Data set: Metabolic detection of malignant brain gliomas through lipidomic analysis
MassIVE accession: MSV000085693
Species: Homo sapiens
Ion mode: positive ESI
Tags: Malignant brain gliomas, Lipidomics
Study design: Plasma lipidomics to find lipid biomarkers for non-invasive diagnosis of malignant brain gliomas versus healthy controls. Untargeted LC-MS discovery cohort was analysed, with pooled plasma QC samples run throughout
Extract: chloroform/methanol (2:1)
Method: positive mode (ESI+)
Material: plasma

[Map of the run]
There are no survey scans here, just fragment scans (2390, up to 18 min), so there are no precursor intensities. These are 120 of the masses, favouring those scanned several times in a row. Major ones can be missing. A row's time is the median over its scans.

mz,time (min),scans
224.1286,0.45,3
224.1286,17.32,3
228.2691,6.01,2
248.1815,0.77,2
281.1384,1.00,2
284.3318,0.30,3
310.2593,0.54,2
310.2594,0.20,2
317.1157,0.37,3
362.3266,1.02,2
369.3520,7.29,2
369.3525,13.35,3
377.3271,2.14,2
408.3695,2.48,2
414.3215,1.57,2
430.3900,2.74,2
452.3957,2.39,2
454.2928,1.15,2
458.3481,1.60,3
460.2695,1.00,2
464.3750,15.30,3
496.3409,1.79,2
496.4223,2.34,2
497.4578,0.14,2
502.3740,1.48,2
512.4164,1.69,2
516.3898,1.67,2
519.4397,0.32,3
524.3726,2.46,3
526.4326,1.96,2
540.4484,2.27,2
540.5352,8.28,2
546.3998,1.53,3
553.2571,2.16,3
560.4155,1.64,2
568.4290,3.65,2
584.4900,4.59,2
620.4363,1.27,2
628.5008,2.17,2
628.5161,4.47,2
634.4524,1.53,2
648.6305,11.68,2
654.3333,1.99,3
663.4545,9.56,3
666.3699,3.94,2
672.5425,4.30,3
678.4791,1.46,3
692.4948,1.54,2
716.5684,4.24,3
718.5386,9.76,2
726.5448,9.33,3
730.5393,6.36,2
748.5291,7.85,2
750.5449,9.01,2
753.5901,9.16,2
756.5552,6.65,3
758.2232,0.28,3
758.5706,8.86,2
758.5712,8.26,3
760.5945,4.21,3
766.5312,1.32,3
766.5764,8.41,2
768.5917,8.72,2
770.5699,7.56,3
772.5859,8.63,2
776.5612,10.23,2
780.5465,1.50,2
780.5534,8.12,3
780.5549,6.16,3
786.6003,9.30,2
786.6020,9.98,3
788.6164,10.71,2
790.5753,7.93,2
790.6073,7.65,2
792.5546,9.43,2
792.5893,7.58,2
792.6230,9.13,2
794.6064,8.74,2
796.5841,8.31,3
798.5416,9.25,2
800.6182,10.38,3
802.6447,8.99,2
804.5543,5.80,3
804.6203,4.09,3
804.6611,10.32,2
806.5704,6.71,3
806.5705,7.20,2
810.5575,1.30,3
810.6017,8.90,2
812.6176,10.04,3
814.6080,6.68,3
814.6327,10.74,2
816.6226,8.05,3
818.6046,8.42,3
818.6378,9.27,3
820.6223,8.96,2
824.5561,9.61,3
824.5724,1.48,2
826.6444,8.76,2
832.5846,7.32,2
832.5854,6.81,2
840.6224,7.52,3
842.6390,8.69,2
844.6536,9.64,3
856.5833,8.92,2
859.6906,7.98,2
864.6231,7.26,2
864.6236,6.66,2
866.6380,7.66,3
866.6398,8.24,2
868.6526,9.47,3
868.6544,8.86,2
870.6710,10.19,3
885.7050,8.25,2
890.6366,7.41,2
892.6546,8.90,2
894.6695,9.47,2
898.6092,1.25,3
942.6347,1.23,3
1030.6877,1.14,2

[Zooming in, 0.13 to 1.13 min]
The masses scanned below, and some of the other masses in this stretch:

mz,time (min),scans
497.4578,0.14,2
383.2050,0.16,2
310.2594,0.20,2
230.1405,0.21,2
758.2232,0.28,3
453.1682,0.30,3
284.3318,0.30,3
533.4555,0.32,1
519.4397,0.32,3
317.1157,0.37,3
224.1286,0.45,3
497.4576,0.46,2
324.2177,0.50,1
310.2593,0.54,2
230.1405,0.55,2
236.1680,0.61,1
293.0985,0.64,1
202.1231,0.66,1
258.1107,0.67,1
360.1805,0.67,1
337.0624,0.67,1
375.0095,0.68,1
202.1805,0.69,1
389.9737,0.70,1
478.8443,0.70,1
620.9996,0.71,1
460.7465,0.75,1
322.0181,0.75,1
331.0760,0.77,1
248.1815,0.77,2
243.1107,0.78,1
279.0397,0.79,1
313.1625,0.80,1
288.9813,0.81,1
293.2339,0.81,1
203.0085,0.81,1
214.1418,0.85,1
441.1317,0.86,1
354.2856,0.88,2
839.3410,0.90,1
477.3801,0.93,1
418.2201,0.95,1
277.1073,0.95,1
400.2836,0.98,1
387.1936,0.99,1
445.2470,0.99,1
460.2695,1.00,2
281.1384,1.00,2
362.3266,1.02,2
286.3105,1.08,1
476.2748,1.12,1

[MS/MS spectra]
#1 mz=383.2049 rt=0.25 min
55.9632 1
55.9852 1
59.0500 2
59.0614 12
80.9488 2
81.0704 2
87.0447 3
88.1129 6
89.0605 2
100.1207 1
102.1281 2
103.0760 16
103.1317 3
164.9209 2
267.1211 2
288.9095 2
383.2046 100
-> [M+Na]+ of C18H32O7; best candidate, uncertain: Tributyl citrate, CCCCOC(=O)CC(O)(CC(=O)OCCCC)C(=O)OCCCC.

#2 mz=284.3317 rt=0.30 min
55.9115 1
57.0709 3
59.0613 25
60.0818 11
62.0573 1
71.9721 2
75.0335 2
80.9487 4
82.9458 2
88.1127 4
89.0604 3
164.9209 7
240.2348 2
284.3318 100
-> Composition C19H42N+; not identified further.

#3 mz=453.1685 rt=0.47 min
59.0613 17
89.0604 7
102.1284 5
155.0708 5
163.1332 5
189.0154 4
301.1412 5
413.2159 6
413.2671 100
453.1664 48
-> Small ions: 89.0604 C4H9O2+, 59.0613 C2H7N2+.

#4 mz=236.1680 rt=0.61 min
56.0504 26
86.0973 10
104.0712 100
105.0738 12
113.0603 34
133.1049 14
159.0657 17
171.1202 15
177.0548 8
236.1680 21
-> Formula candidates: C11H26NO2S+ 0.68. If right, neutral C11H25NO2S, [M+H]+. Under C11H26NO2S+: fragment formulas: 171.1202 C10H19S+, 133.1049 C7H17S+, 113.0603 C6H9O2+, 104.0712 C4H10NO2+, 86.0973 C5H12N+, 56.0504 C3H6N+.

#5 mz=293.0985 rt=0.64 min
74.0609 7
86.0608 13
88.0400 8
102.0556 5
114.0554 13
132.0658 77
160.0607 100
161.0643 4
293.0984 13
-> Neutral formula C10H16N2O8 ([M+H]+); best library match EDTA, SMILES O=C(O)CN(CCN(CC(=O)O)CC(=O)O)CC(=O)O.
Assigned peaks: 74.0609 = C3H8NO+ | 86.0608 = C4H8NO+ | 88.0400 = C3H6NO2+ | 102.0556 = C4H8NO2+ | 114.0554 = C5H8NO2+ | 132.0658 = C5H10NO3+ | 160.0607 = C6H10NO4+ from *CCN(CC(=O)O)CC(=O)O | 293.0984 = C10H17N2O8+ (precursor)

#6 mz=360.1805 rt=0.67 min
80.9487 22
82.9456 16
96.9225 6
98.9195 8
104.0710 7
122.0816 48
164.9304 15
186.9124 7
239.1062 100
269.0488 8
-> Small ions: 122.0816 C4H12NO3+, 104.0710 C4H10NO2+.

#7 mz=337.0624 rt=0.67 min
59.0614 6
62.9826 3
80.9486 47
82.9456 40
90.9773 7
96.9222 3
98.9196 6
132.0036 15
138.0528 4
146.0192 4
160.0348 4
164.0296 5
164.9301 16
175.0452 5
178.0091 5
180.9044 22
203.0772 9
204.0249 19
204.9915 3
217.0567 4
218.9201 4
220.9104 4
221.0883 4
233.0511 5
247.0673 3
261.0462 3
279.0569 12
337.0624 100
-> Elutes with scan 5, and together they fit one molecule, C10H16N2O8, as [M+H]+ there and [M+2Na-H]+ here. Going by this scan only: Likely inorganic or metal-containing ion. Estimated probability 0.80.

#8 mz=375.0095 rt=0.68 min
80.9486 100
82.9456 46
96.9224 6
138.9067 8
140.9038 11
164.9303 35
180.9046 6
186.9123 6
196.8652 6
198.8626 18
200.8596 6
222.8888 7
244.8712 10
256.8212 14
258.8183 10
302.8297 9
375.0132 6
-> Likely inorganic or metal-containing ion. Estimated probability 0.80.

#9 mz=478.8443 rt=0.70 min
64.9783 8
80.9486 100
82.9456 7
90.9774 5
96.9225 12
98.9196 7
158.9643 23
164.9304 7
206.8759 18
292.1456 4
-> Likely inorganic or metal-containing ion. Estimated probability 0.80.

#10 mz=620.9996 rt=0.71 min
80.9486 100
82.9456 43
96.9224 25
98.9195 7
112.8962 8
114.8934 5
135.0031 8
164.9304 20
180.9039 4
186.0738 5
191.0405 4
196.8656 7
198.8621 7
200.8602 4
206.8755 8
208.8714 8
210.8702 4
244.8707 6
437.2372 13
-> Likely inorganic or metal-containing ion. Estimated probability 0.65.

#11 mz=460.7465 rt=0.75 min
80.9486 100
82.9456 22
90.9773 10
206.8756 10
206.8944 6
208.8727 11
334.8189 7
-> Likely inorganic or metal-containing ion. Estimated probability 0.80.

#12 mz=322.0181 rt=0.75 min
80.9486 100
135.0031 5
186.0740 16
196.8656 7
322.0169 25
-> Likely inorganic or metal-containing ion. Estimated probability 0.80.

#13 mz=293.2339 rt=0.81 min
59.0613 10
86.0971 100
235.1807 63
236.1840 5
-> Small ions: 86.0971 C5H12N+, 59.0613 C2H7N2+.

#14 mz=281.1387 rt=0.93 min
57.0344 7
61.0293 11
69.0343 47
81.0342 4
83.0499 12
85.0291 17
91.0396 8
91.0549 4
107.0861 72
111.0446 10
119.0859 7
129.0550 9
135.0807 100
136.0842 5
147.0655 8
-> Composition C15H21O5+; not identified further. Estimated probability 1.00.
Structure candidates for C15H22O6 [M+H-H2O]+, most likely first: Cc1ccc(C2OC(CO)C(O)C(C(O)CO)O2)cc1C, p=0.27 | Cc1ccc(C2OCC(O)C(C(O)C(O)CO)O2)cc1C, p=0.09 | Cc1ccc(C2OCC(O)C(C(O)C(O)CO)O2)c(C)c1, p=0.07 | none of these, p=0.57
Assigned peaks: 57.0344 = C3H5O+ | 61.0293 = C2H5O2+ | 69.0343 = C4H5O+ | 81.0342 = C5H5O+ | 83.0499 = C5H7O+ | 85.0291 = C4H5O2+ | 91.0396 = C3H7O3+ | 91.0549 = C7H7+ | 107.0861 = C8H11+ | 111.0446 = C6H7O2+ | 119.0859 = C9H11+ | 129.0550 = C6H9O3+ | 135.0807 = C9H11O+ | 147.0655 = C6H11O4+

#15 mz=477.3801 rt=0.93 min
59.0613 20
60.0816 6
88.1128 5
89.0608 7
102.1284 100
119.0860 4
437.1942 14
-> Ion formula probably C26H53O7+. Another ion of the same compound would help confirm this. Some main peaks are unassigned, so the spectrum may be mixed.

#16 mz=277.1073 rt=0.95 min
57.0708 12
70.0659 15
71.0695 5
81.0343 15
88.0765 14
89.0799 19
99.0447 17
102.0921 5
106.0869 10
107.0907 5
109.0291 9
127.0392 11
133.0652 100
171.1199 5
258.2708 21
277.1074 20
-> Small ions: 109.0291 C6H5O2+, 106.0869 C4H12NO2+, 99.0447 C5H7O2+, 88.0765 C4H10NO+, 81.0343 C5H5O+, 70.0659 C4H8N+, 57.0708 C4H9+.

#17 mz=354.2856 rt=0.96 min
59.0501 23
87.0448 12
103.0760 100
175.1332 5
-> C17H40NO6+; most likely C17H36O6 as [M+NH4]+. No structure assigned. Estimated probability 0.95. Class: Organooxygen compounds.
Structure candidates for C17H36O6 [M+NH4]+, most likely first: CCCCOCCOCCOCOCCOCCOCCCC, p=0.42 | none of these, p=0.58
Assigned peaks: 59.0501 = C3H7O+ | 87.0448 = C4H7O2+ | 103.0760 = C5H11O2+ | 175.1332 = C9H19O3+

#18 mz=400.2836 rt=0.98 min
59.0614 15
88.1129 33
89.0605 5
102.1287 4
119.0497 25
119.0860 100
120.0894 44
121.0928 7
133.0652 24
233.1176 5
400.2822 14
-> C20H43KNO4+; most likely C20H43NO4 as [M+K]+. No structure assigned. Estimated probability 0.82. Class: Organonitrogen compounds. Another ion of the same compound would help confirm this.
Assigned peaks: 88.1129 = C5H14N+ | 102.1287 = C6H16N+ | 119.0860 = C9H11+ | 400.2822 = C20H43KNO4+ (precursor)

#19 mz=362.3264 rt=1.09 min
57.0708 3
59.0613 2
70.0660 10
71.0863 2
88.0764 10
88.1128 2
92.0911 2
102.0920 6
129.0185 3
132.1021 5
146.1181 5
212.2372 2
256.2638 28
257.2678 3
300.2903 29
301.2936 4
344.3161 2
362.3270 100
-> Elutes with scan 18, and the two masses fit one molecule, C20H43NO4, as [M+K]+ there and [M+H]+ here. So this ion is probably C20H44NO4+.
Assigned peaks: 57.0708 = C4H9+ | 70.0660 = C4H8N+ | 71.0863 = C5H11+ | 88.0764 = C4H10NO+ | 88.1128 = C5H14N+ | 102.0920 = C5H12NO+ | 132.1021 = C6H14NO2+ | 146.1181 = C7H16NO2+ | 256.2638 = C16H34NO+ | 300.2903 = C18H38NO2+ | 362.3270 = C20H44NO4+ (precursor)

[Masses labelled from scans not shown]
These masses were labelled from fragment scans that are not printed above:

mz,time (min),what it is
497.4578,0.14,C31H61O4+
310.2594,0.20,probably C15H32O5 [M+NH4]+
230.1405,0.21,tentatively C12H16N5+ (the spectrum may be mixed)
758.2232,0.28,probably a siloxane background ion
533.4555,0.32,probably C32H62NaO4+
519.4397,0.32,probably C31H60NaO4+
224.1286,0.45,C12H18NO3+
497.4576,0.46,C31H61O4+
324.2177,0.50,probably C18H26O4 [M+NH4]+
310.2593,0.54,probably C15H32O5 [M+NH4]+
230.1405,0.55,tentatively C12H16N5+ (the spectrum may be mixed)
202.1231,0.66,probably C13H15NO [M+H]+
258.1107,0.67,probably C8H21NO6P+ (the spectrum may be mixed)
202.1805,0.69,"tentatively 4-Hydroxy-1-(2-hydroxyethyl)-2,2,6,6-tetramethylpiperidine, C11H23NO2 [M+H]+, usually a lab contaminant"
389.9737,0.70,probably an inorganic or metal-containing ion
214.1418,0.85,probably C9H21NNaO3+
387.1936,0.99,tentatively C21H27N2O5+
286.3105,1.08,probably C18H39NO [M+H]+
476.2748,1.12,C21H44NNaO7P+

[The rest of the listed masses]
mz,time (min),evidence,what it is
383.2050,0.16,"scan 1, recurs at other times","tentatively Tributyl citrate, C18H32O7 [M+Na]+, usually a lab contaminant (perhaps background, or a peak's tail)"
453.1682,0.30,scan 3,unknown
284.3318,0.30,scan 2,probably C19H42N+
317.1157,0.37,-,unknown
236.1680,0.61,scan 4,unknown
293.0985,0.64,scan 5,"putatively EDTA, C10H16N2O8 [M+H]+, usually a lab contaminant"
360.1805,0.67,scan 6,unknown
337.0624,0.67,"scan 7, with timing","probably [M+2Na-H]+ of the molecule that gives 293.0985 (putatively EDTA), usually a lab contaminant"
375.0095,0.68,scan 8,probably an inorganic or metal-containing ion
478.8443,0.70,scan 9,probably an inorganic or metal-containing ion
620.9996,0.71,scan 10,probably an inorganic or metal-containing ion
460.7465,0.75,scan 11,probably an inorganic or metal-containing ion
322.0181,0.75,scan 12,probably an inorganic or metal-containing ion
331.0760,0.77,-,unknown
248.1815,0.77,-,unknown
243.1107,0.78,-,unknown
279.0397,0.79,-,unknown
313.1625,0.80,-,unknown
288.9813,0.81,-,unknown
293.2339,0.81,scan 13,unknown
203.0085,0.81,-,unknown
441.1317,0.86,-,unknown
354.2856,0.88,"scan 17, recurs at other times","probably C17H36O6 [M+NH4]+ (perhaps background, or a peak's tail)"
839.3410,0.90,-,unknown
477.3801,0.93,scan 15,tentatively C26H53O7+ (the spectrum may be mixed)
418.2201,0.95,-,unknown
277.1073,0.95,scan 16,unknown
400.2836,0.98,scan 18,probably C20H43NO4 [M+K]+
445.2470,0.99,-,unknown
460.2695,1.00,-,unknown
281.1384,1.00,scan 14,C15H21O5+
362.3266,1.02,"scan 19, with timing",probably [M+H]+ of the molecule that gives 400.2836 (C20H43NO4)

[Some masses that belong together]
- At 0.64 min, 2 masses probably come from one molecule, putatively EDTA (C10H16N2O8), usually a lab contaminant: 293.0985 [M+H]+ and 337.0624 [M+2Na-H]+.
- At 0.98 min, 2 masses probably come from one molecule, C20H43NO4: 400.2836 [M+K]+ and 362.3266 [M+H]+.